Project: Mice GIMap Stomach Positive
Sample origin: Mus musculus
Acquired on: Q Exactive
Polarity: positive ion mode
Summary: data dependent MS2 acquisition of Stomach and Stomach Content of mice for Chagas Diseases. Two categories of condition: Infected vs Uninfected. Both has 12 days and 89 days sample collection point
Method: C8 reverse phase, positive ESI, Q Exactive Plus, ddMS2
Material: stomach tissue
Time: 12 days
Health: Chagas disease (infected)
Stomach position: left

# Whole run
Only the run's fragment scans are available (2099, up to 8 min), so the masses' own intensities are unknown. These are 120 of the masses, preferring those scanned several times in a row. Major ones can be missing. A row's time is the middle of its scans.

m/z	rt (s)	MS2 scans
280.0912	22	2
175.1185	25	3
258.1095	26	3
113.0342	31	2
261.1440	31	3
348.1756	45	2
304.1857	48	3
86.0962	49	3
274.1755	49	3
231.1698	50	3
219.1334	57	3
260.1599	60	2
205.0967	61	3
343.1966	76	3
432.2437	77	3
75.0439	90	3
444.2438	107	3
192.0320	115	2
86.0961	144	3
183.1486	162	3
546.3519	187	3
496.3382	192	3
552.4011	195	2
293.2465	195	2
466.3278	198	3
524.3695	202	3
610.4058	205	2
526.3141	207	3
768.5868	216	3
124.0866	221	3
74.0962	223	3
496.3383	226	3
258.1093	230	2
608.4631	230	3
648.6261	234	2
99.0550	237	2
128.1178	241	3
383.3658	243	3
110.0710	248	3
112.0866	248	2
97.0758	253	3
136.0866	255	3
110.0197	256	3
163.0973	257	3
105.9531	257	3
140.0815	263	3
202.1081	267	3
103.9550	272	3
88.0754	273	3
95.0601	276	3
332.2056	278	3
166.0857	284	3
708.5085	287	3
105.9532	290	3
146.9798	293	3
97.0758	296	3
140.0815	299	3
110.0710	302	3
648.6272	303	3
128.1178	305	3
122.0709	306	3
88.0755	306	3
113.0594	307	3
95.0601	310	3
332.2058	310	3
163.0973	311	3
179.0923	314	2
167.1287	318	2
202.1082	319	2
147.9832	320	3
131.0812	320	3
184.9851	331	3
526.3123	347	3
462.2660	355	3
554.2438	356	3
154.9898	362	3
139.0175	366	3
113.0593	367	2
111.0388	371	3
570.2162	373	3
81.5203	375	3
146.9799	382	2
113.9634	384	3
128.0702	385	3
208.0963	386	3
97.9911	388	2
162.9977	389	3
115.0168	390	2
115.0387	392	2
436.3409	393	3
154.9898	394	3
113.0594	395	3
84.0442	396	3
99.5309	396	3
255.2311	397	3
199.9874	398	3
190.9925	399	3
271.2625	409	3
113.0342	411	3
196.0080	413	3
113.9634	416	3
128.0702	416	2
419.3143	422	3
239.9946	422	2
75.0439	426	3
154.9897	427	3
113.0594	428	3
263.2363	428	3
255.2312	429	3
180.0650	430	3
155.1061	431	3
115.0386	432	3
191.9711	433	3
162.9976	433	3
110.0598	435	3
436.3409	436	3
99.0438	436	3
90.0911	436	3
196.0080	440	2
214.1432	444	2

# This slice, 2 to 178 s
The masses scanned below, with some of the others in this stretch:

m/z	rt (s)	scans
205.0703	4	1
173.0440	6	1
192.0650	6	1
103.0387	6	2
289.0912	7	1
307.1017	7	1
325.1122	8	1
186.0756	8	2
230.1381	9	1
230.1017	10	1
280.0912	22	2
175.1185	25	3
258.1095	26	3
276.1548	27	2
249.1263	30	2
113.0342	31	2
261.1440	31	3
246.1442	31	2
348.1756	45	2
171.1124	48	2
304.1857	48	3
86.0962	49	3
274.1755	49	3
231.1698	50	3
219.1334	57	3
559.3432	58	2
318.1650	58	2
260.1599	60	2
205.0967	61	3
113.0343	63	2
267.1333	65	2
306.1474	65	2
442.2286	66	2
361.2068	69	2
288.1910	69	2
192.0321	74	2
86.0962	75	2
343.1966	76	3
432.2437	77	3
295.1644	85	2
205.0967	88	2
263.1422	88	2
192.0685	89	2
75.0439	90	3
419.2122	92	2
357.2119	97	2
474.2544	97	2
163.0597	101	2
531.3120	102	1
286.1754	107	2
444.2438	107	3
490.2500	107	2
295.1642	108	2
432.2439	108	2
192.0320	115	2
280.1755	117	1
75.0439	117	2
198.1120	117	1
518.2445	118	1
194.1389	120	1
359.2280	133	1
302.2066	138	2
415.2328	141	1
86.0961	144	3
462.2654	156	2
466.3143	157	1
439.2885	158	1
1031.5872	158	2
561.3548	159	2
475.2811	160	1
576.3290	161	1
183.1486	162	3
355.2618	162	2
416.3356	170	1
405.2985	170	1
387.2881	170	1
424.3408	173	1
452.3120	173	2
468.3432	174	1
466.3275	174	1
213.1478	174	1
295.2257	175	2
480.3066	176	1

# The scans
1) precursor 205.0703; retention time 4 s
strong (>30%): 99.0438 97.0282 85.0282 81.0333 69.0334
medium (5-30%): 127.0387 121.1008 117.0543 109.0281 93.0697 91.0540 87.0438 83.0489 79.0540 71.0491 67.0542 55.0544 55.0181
Ion formula C8H13O6+; adduct and structure open. Confidence 0.95.
Peaks:
55.0181 C3H3O+
55.0544 C4H7+
67.0542 C5H7+
69.0334 C4H5O+
71.0491 C4H7O+
79.0540 C6H7+
81.0333 C5H5O+
83.0489 C5H7O+
85.0282 C4H5O2+
87.0438 C4H7O2+
91.0540 C7H7+
93.0697 C7H9+
97.0282 C5H5O2+
99.0438 C5H7O2+
109.0281 C6H5O2+
117.0543 C5H9O3+
127.0387 C6H7O3+

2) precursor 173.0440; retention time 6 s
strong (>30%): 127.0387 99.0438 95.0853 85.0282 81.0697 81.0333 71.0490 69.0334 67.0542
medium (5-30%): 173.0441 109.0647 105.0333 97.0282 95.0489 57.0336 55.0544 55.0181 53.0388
Ion formula C7H9O5+; adduct and structure open. Confidence 0.93.
Peaks:
53.0388 C4H5+
55.0181 C3H3O+
55.0544 C4H7+
57.0336 C3H5O+
67.0542 C5H7+
69.0334 C4H5O+
71.0490 C4H7O+
81.0333 C5H5O+
85.0282 C4H5O2+
95.0489 C6H7O+
97.0282 C5H5O2+
99.0438 C5H7O2+
127.0387 C6H7O3+
173.0441 C7H9O5+ (precursor)

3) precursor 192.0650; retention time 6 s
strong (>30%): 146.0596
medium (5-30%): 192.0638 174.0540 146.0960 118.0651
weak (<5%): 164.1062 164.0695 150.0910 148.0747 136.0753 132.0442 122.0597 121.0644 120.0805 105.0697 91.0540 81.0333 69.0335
C10H10NO3+; most likely C10H9NO3 as [M+H]+. No structure assigned. Confidence 0.84.
Peaks:
118.0651 C8H8N+
120.0805 C8H10N+
132.0442 C8H6NO+
146.0596 C9H8NO+
164.0695 C9H10NO2+
174.0540 C10H8NO2+
192.0638 C10H10NO3+ (precursor)
Possible structures for C10H9NO3 [M+H]+ (probability):
(2-oxo-2,3-dihydro-1H-indol-3-yl)acetic acid, O=C(O)CC1C(O)=Nc2ccccc21 (0.47)
5-hydroxyindole-3-acetic acid, O=C(O)Cc1c[nH]c2ccc(O)cc12 (0.10)
none of these (0.43)

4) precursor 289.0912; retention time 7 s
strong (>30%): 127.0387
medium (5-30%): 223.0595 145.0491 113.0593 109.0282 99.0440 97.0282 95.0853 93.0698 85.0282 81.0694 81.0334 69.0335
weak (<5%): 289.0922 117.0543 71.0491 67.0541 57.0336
Ion formula C12H17O8+; adduct and structure open. Confidence 1.00.
Peaks:
69.0335 C4H5O+
71.0491 C4H7O+
81.0334 C5H5O+
81.0694 C6H9+
85.0282 C4H5O2+
93.0698 C7H9+
95.0853 C7H11+
97.0282 C5H5O2+
99.0440 C5H7O2+
109.0282 C6H5O2+
113.0593 C6H9O2+
117.0543 C5H9O3+
127.0387 C6H7O3+
145.0491 C6H9O4+
223.0595 C11H11O5+
289.0922 C12H17O8+ (precursor)

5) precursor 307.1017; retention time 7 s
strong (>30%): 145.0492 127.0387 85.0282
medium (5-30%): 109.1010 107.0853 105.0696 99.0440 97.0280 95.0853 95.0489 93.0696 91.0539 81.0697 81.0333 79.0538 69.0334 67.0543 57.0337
Ion formula C12H19O9+; adduct and structure open. Confidence 0.97.
Peaks:
57.0337 C3H5O+
67.0543 C5H7+
69.0334 C4H5O+
79.0538 C6H7+
81.0333 C5H5O+
81.0697 C6H9+
85.0282 C4H5O2+
91.0539 C7H7+
93.0696 C7H9+
95.0489 C6H7O+
95.0853 C7H11+
97.0280 C5H5O2+
99.0440 C5H7O2+
105.0696 C8H9+
107.0853 C8H11+
109.1010 C8H13+
127.0387 C6H7O3+
145.0492 C6H9O4+

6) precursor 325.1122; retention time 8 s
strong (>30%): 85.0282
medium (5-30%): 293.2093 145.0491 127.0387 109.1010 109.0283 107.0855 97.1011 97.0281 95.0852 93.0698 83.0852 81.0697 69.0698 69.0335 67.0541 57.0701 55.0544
C12H21O10+; most likely C12H20O10 as [M+H]+. No structure assigned. Confidence 0.82.
Peaks:
55.0544 C4H7+
57.0701 C4H9+
67.0541 C5H7+
69.0335 C4H5O+
69.0698 C5H9+
81.0697 C6H9+
83.0852 C6H11+
85.0282 C4H5O2+
93.0698 C7H9+
95.0852 C7H11+
97.0281 C5H5O2+
97.1011 C7H13+
107.0855 C8H11+
109.0283 C6H5O2+
109.1010 C8H13+
127.0387 C6H7O3+
145.0491 C6H9O4+
Possible structures for C12H20O10 [M+H]+ (probability):
O=C1COC(CO)C(O)C1OC1OC(CO)C(O)C(O)C1O (0.10)
bis-fructose 2',1:2,1'-dianhydride, OCC1OC2(COC3(CO2)OC(CO)C(O)C3O)C(O)C1O (0.03)
none of these (0.87)

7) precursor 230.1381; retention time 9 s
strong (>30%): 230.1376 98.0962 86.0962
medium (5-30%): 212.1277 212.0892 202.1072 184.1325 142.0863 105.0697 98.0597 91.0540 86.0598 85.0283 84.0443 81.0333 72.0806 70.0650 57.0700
Ion formula C11H20NO4+; adduct and structure open. Confidence 0.99.
Peaks:
57.0700 C4H9+
70.0650 C4H8N+
72.0806 C4H10N+
81.0333 C5H5O+
84.0443 C4H6NO+
85.0283 C4H5O2+
86.0598 C4H8NO+
86.0962 C5H12N+
91.0540 C7H7+
98.0597 C5H8NO+
98.0962 C6H12N+
105.0697 C8H9+
142.0863 C7H12NO2+
184.1325 C10H18NO2+
202.1072 C9H16NO4+
212.1277 C11H18NO3+
230.1376 C11H20NO4+ (precursor)

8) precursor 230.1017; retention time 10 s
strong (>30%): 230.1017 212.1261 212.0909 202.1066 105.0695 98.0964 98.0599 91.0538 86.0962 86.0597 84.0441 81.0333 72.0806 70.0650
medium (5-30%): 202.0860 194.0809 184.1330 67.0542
Ion formula C10H16NO5+; adduct and structure open. Confidence 0.97.
Peaks:
67.0542 C5H7+
70.0650 C4H8N+
72.0806 C4H10N+
81.0333 C5H5O+
84.0441 C4H6NO+
86.0597 C4H8NO+
86.0962 C5H12N+
91.0538 C7H7+
98.0599 C5H8NO+
98.0964 C6H12N+
105.0695 C8H9+
194.0809 C10H12NO3+
202.1066 C9H16NO4+
212.0909 C10H14NO4+
230.1017 C10H16NO5+ (precursor)

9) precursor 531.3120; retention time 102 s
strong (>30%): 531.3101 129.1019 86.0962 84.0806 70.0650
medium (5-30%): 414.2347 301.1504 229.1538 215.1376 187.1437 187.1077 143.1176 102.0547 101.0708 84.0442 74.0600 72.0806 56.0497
C23H43N6O8+; most likely C23H42N6O8 as [M+H]+. No structure assigned. Confidence 0.80.
Peaks:
56.0497 C3H6N+
70.0650 C4H8N+
72.0806 C4H10N+
74.0600 C3H8NO+
84.0442 C4H6NO+
84.0806 C5H10N+
86.0962 C5H12N+
101.0708 C4H9N2O+
102.0547 C4H8NO2+
129.1019 C6H13N2O+
143.1176 C7H15N2O+
187.1077 C8H15N2O3+
187.1437 C9H19N2O2+
215.1376 C10H19N2O3+
229.1538 C11H21N2O3+
301.1504 C12H21N4O5+
531.3101 C23H43N6O8+ (precursor)
Possible structures for C23H42N6O8 [M+H]+ (probability):
CC(C)CC(NC(=O)CN)C(=O)NC(CC(=O)O)C(=O)NC(CCCCN)C(=O)NC(C(=O)O)C(C)C (in silico) (0.15)
none of these (0.85)

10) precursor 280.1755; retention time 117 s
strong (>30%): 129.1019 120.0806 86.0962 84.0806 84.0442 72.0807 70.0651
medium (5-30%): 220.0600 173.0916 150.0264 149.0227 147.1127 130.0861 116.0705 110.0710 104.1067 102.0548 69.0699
By mass alone: 147.1127 C6H15N2O2+, 130.0861 C6H12NO2+, 129.1019 C6H13N2O+, 116.0705 C5H10NO2+, 110.0710 C5H8N3+, 104.1067 C5H14NO+, 102.0548 C4H8NO2+, 86.0962 C5H12N+, 84.0806 C5H10N+, 72.0807 C4H10N+, 70.0651 C4H8N+, 69.0699 C5H9+. Often a marker: 86.0962 (leucine or isoleucine immonium), 84.0806 (lysine or pipecolate immonium), 70.0651 (proline immonium); isomers are possible. Formula candidates: C13H22N5O2+ 0.10.

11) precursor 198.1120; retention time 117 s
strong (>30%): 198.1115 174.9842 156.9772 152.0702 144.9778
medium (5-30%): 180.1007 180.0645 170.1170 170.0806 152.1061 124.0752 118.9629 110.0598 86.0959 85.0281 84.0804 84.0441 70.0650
Ion formula probably C10H16NO3+. Confidence 0.65.
Peaks:
70.0650 C4H8N+
84.0441 C4H6NO+
84.0804 C5H10N+
85.0281 C4H5O2+
86.0959 C5H12N+
110.0598 C6H8NO+
124.0752 C7H10NO+
152.0702 C8H10NO2+
152.1061 C9H14NO+
170.0806 C8H12NO3+
170.1170 C9H16NO2+
180.1007 C10H14NO2+
198.1115 C10H16NO3+ (precursor)

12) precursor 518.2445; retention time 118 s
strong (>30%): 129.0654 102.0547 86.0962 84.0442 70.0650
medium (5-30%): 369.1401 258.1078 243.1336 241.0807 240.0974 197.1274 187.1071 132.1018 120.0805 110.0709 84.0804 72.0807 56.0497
C21H36N5O10+; most likely C21H35N5O10 as [M+H]+. No structure assigned. Confidence 0.72.
Peaks:
56.0497 C3H6N+
70.0650 C4H8N+
72.0807 C4H10N+
84.0442 C4H6NO+
84.0804 C5H10N+
86.0962 C5H12N+
102.0547 C4H8NO2+
110.0709 C5H8N3+
120.0805 C8H10N+
129.0654 C5H9N2O2+
132.1018 C6H14NO2+
187.1071 C8H15N2O3+
197.1274 C10H17N2O2+
240.0974 C10H14N3O4+
241.0807 C10H13N2O5+
243.1336 C11H19N2O4+
258.1078 C10H16N3O5+
369.1401 C15H21N4O7+

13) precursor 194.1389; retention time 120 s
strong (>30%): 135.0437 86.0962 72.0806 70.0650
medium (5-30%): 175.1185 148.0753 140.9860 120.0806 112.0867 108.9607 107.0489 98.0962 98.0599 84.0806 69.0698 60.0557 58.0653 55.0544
By mass alone: 112.0867 C5H10N3+, 86.0962 C5H12N+, 72.0806 C4H10N+, 58.0653 C3H8N+. Often a marker: 86.0962 (leucine or isoleucine immonium); isomers are possible.

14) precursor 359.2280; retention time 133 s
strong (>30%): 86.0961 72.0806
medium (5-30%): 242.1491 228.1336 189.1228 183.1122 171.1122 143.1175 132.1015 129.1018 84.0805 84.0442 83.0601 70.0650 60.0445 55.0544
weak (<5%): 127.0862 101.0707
Tentatively Gln-Val-Leu, CC(C)CC(NC(=O)C(NC(=O)C(N)CCC(N)=O)C(C)C)C(=O)O or a related isomer (C16H30N4O5, [M+H]+). Confidence 0.51.
Peaks:
55.0544 C4H7+
60.0445 C2H6NO+
70.0650 C4H8N+
72.0806 C4H10N+
83.0601 C4H7N2+
84.0442 C4H6NO+
84.0805 C5H10N+
86.0961 C5H12N+
101.0707 C4H9N2O+
127.0862 C6H11N2O+
129.1018 C6H13N2O+
132.1015 C6H14NO2+
143.1175 C7H15N2O+
171.1122 C8H15N2O2+
183.1122 C9H15N2O2+
189.1228 C8H17N2O3+
228.1336 C10H18N3O3+
242.1491 C11H20N3O3+
Possible structures for C16H30N4O5 [M+H]+ (probability):
Gln-Val-Leu, CC(C)CC(NC(=O)C(NC(=O)C(N)CCC(N)=O)C(C)C)C(=O)O (0.17)
Gln-Val-Ile, CCC(C)C(NC(=O)C(NC(=O)C(N)CCC(N)=O)C(C)C)C(=O)O (0.10)
Gln-Leu-Val, CC(C)CC(NC(=O)C(N)CCC(N)=O)C(=O)NC(C(=O)O)C(C)C (0.05)
none of these (0.68)

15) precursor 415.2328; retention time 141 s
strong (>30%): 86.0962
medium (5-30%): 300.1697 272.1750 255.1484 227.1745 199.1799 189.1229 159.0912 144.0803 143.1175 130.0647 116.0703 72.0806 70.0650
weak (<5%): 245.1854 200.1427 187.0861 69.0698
C22H31N4O4+; most likely C22H30N4O4 as [M+H]+. No structure assigned. Confidence 0.71.
Peaks:
69.0698 C5H9+
70.0650 C4H8N+
72.0806 C4H10N+
86.0962 C5H12N+
116.0703 C5H10NO2+
130.0647 C9H8N+
143.1175 C7H15N2O+
144.0803 C10H10N+
159.0912 C10H11N2+
187.0861 C11H11N2O+
189.1229 C8H17N2O3+
199.1799 C11H23N2O+
200.1427 C14H18N+
227.1745 C12H23N2O2+
245.1854 C12H25N2O3+
255.1484 C16H19N2O+
272.1750 C16H22N3O+
300.1697 C17H22N3O2+

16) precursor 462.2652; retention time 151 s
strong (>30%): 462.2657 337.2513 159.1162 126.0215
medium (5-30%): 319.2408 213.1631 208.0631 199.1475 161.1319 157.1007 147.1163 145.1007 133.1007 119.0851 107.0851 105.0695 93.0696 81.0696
Ion formula probably C26H40NO4S+. Possibly formed in the source. Confidence 0.64.
Peaks:
81.0696 C6H9+
93.0696 C7H9+
105.0695 C8H9+
107.0851 C8H11+
119.0851 C9H11+
126.0215 C2H8NO3S+
133.1007 C10H13+
145.1007 C11H13+
147.1163 C11H15+
157.1007 C12H13+
159.1162 C12H15+
161.1319 C12H17+
199.1475 C15H19+
208.0631 C7H14NO4S+
213.1631 C16H21+
319.2408 C24H31+
337.2513 C24H33O+
462.2657 C26H40NO4S+ (precursor)

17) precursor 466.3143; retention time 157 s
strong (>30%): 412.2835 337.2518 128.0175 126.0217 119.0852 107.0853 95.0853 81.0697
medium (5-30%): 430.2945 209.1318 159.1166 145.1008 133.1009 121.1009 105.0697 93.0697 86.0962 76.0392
Likely glycocholic acid, CC(CCC(=O)NCC(=O)O)C1CCC2C3C(O)CC4CC(O)CCC4(C)C3CC(O)C12C (C26H43NO6, [M+H]+). Confidence 0.74.
Peaks:
76.0392 C2H6NO2+
81.0697 C6H9+
86.0962 C5H12N+
93.0697 C7H9+
95.0853 C7H11+
105.0697 C8H9+
107.0853 C8H11+
119.0852 C9H11+
121.1009 C9H13+
133.1009 C10H13+
145.1008 C11H13+
159.1166 C12H15+
209.1318 C16H17+
337.2518 C24H33O+
412.2835 C26H38NO3+
430.2945 C26H40NO4+
Possible structures for C26H43NO6 [M+H]+ (probability):
glycocholic acid, CC(CCC(=O)NCC(=O)O)C1CCC2C3C(O)CC4CC(O)CCC4(C)C3CC(O)C12C (0.74)
CC(CCC(=O)NCC(=O)O)C1CCC2C3(O)CCC4CC(O)CCC4(C)C3CC(O)C12C (0.03)
none of these (0.23)

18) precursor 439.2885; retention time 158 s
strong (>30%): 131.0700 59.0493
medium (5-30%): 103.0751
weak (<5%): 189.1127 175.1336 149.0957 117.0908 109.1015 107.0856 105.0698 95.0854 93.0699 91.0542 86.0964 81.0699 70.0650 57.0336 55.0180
C21H43O9+; most likely C21H42O9 as [M+H]+. No structure assigned. Confidence 0.89.
Peaks:
59.0493 C3H7O+
103.0751 C5H11O2+
131.0700 C6H11O3+
Possible structures for C21H42O9 [M+H]+ (probability):
CC(O)COC(C)COC(C)COC(C)COC(C)COC(C)COC(C)C(=O)O (in silico) (0.15)
CC(O)COC(C)COC(C)COC(C)COC(C)COC(C)COCCC(=O)O (0.09)
none of these (0.76)

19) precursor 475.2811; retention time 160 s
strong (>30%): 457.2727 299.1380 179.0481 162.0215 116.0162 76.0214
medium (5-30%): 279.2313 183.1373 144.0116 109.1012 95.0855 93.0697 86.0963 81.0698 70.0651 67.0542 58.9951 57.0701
Ion formula probably C23H43N2O6S+. Confidence 0.85.
Peaks:
57.0701 C4H9+
58.9951 C2H3S+
67.0542 C5H7+
70.0651 C4H8N+
76.0214 C2H6NS+
81.0698 C6H9+
86.0963 C5H12N+
93.0697 C7H9+
95.0855 C7H11+
109.1012 C8H13+
116.0162 C4H6NOS+
144.0116 C5H6NO2S+
162.0215 C5H8NO3S+
183.1373 C11H19O2+
279.2313 C18H31O2+
457.2727 C23H41N2O5S+

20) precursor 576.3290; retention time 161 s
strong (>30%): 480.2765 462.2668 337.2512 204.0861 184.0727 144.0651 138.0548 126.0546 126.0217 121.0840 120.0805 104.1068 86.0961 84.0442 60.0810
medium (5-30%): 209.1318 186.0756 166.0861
By mass alone: 166.0861 C9H12NO2+, 144.0651 C6H10NO3+, 138.0548 C7H8NO2+, 126.0546 C6H8NO2+, 120.0805 C8H10N+, 104.1068 C5H14NO+, 86.0961 C5H12N+, 84.0442 C4H6NO+, 60.0810 C3H10N+. Often a marker: 120.0805 (phenylalanine immonium), 104.1068 (choline), 84.0442 (glutamate or glutamine fragment); isomers are possible.

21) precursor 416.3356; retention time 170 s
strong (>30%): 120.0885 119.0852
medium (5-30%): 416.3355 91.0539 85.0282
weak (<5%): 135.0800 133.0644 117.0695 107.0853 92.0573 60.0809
Ion formula probably C23H46NO5+. Another ion of the same compound would help confirm this. Confidence 0.86.
Peaks:
85.0282 C4H5O2+
91.0539 C7H7+
119.0852 C9H11+
416.3355 C23H46NO5+ (precursor)

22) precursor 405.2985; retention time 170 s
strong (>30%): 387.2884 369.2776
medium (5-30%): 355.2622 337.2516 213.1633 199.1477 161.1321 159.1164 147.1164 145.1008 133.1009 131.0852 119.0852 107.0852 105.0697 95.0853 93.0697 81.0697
COC(=O)CCC(C)C1CCC2C3CC(=O)C4CC(O)CCC4(C)C3CCC12C or a close isomer (C25H40O4, [M+H]+). Confidence 0.91. Likely class: Steroids and steroid derivatives.
Peaks:
81.0697 C6H9+
93.0697 C7H9+
95.0853 C7H11+
105.0697 C8H9+
107.0852 C8H11+
119.0852 C9H11+
131.0852 C10H11+
133.1009 C10H13+
145.1008 C11H13+
147.1164 C11H15+
159.1164 C12H15+
161.1321 C12H17+
199.1477 C15H19+
213.1633 C16H21+
337.2516 C24H33O+
355.2622 C24H35O2+
369.2776 C25H37O2+
387.2884 C25H39O3+
Possible structures for C25H40O4 [M+H]+ (probability):
COC(=O)CCC(C)C1CCC2C3CC(=O)C4CC(O)CCC4(C)C3CCC12C (0.18)
COC(=O)CCC(C)C1CCC2C3C(=O)CC4CC(O)CCC4(C)C3CCC12C (0.11)
COC(=O)CCC(C)C1CCC2C3CCC4CC(O)CCC4(C)C34OC4CC12C (0.06)
COC(=O)CCC(C)C1CCC2C3CCC4COC(=O)CCC4(C)C3CCC12C (0.03)
COC(=O)CCC(C)C1CCC2C3CCC4CC(=O)CCC4(C)C3CC(O)C12C (0.03)
none of these (0.59)

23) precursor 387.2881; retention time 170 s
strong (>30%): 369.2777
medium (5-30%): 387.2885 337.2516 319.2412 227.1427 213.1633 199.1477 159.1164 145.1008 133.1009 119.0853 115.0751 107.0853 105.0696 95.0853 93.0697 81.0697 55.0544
Comes out with scan 22, and the two masses fit one molecule, C25H40O4, as [M+H]+ there and [M+H-H2O]+ here. So this ion is probably C25H39O3+.
Peaks:
55.0544 C4H7+
81.0697 C6H9+
93.0697 C7H9+
95.0853 C7H11+
105.0696 C8H9+
107.0853 C8H11+
115.0751 C6H11O2+
119.0853 C9H11+
133.1009 C10H13+
145.1008 C11H13+
159.1164 C12H15+
199.1477 C15H19+
213.1633 C16H21+
227.1427 C16H19O+
319.2412 C24H31+
337.2516 C24H33O+
369.2777 C25H37O2+
387.2885 C25H39O3+ (precursor)

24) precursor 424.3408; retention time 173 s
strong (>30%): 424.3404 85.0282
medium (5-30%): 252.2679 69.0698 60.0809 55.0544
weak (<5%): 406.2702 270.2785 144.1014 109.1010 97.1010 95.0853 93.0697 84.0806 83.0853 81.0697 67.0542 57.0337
Ion formula C25H46NO4+; adduct and structure open. Confidence 0.99.
Peaks:
55.0544 C4H7+
60.0809 C3H10N+
69.0698 C5H9+
81.0697 C6H9+
83.0853 C6H11+
85.0282 C4H5O2+
252.2679 C17H34N+
270.2785 C17H36NO+
424.3404 C25H46NO4+ (precursor)

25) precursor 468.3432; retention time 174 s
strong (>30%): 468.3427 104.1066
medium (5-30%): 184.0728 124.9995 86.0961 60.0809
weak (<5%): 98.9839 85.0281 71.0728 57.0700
Ion formula C23H51NO6P+; adduct and structure open. Possibly formed in the source. Confidence 1.00.
Peaks:
60.0809 C3H10N+
86.0961 C5H12N+
104.1066 C5H14NO+
124.9995 C2H6O4P+
184.0728 C5H15NO4P+
468.3427 C23H51NO6P+ (precursor)

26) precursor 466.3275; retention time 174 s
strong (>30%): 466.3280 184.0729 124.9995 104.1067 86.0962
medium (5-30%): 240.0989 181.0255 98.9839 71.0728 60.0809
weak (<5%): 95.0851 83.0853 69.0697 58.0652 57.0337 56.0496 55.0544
Lipid LPC O-15:1 (C23H48NO6P, [M+H]+); chains and positions are not fixed. Confidence 0.99.
Peaks:
60.0809 C3H10N+
86.0962 C5H12N+
98.9839 H4O4P+
104.1067 C5H14NO+
124.9995 C2H6O4P+
181.0255 C5H10O5P+
184.0729 C5H15NO4P+
240.0989 C8H19NO5P+
466.3280 C23H49NO6P+ (precursor)

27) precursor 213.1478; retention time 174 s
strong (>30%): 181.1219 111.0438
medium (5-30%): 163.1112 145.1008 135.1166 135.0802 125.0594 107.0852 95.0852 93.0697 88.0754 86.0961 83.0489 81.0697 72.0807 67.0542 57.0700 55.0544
Ion formula C12H21O3+; adduct and structure open. Confidence 1.00.
Peaks:
55.0544 C4H7+
57.0700 C4H9+
67.0542 C5H7+
81.0697 C6H9+
83.0489 C5H7O+
93.0697 C7H9+
95.0852 C7H11+
107.0852 C8H11+
111.0438 C6H7O2+
125.0594 C7H9O2+
135.0802 C9H11O+
135.1166 C10H15+
145.1008 C11H13+
163.1112 C11H15O+
181.1219 C11H17O2+

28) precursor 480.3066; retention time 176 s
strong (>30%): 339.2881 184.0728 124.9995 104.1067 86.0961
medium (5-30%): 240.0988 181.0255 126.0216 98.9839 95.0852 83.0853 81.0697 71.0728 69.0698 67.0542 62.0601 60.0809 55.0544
Ion formula C23H47NO7P+; adduct and structure open. Confidence 1.00.
Peaks:
55.0544 C4H7+
60.0809 C3H10N+
62.0601 C2H8NO+
67.0542 C5H7+
69.0698 C5H9+
81.0697 C6H9+
83.0853 C6H11+
86.0961 C5H12N+
95.0852 C7H11+
98.9839 H4O4P+
104.1067 C5H14NO+
124.9995 C2H6O4P+
181.0255 C5H10O5P+
184.0728 C5H15NO4P+
240.0988 C8H19NO5P+
339.2881 C21H39O3+

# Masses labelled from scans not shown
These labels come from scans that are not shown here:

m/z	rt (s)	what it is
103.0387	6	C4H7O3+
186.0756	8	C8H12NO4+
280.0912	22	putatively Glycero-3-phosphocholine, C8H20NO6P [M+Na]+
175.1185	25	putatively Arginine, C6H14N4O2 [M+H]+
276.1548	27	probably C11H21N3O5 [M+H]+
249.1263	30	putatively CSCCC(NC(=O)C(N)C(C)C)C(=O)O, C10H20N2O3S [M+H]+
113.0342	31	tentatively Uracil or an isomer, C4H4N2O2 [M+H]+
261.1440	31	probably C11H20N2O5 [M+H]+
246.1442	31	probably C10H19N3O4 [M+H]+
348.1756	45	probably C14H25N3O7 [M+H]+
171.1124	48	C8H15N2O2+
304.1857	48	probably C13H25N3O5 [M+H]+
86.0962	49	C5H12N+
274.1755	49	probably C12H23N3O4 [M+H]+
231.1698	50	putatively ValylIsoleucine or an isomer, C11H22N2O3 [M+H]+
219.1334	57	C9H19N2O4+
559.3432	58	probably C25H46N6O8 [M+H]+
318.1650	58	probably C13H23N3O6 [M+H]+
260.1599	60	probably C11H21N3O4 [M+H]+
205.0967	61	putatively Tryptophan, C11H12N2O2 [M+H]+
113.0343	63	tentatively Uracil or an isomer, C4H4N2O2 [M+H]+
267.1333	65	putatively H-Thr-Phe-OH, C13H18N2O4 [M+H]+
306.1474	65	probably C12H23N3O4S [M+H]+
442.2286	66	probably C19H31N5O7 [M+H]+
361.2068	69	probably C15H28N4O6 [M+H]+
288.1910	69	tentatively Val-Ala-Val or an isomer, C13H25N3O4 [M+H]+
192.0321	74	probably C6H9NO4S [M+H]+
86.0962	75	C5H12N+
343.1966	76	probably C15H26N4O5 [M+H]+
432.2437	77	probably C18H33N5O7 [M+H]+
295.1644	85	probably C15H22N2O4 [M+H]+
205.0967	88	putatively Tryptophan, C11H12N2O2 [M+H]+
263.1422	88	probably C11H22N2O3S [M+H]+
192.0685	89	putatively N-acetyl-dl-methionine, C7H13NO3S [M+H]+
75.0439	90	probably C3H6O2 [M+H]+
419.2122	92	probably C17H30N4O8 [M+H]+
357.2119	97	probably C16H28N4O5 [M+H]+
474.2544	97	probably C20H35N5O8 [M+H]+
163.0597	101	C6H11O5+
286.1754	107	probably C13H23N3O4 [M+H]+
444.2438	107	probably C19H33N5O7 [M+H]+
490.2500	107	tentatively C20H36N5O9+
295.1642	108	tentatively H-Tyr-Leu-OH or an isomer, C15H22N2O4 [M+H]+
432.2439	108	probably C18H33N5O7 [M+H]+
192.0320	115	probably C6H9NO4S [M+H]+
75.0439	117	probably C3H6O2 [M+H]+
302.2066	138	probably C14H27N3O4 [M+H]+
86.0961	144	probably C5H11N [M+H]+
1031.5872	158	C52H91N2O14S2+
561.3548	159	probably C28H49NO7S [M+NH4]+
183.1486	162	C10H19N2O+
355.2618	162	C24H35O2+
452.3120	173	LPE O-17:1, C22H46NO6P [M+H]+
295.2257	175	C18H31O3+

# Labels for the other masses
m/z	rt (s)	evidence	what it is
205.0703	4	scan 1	C8H13O6+
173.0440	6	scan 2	C7H9O5+
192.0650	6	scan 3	probably C10H9NO3 [M+H]+
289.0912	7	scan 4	C12H17O8+
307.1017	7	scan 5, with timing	probably [M+H-H2O]+ of the molecule that gives 325.1122 (C12H20O10)
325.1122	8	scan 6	probably C12H20O10 [M+H]+
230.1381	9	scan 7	C11H20NO4+
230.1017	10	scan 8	C10H16NO5+
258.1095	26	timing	probably [M+H]+ of the molecule that gives 280.0912 (putatively Glycero-3-phosphocholine)
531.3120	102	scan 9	probably C23H42N6O8 [M+H]+
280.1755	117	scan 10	unlabelled
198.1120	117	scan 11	tentatively C10H16NO3+
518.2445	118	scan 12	probably C21H35N5O10 [M+H]+
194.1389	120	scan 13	unlabelled
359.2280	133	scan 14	tentatively Gln-Val-Leu or an isomer, C16H30N4O5 [M+H]+
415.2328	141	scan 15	probably C22H30N4O4 [M+H]+
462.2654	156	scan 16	tentatively C26H40NO4S+
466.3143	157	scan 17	likely glycocholic acid, C26H43NO6 [M+H]+
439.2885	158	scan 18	probably C21H42O9 [M+H]+
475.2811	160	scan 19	tentatively C23H43N2O6S+
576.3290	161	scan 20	unlabelled
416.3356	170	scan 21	tentatively C23H46NO5+
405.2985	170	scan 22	COC(=O)CCC(C)C1CCC2C3CC(=O)C4CC(O)CCC4(C)C3CCC12C or an isomer, C25H40O4 [M+H]+
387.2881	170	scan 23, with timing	probably [M+H-H2O]+ of the molecule that gives 405.2985 (C25H40O4)
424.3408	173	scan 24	C25H46NO4+
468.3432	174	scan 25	C23H51NO6P+
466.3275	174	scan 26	LPC O-15:1, C23H48NO6P [M+H]+
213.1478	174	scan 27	C12H21O3+
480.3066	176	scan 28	C23H47NO7P+

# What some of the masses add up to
- At 8 s, 2 masses probably come from one molecule, C12H20O10: 325.1122 [M+H]+ and 307.1017 [M+H-H2O]+.
- At 22 s, 2 masses probably come from one molecule, putatively Glycero-3-phosphocholine (C8H20NO6P): 280.0912 [M+Na]+ and 258.1095 [M+H]+.
- At 170 s, 2 masses probably come from one molecule, COC(=O)CCC(C)C1CCC2C3CC(=O)C4CC(O)CCC4(C)C3CCC12C or an isomer (C25H40O4): 405.2985 [M+H]+ and 387.2881 [M+H-H2O]+.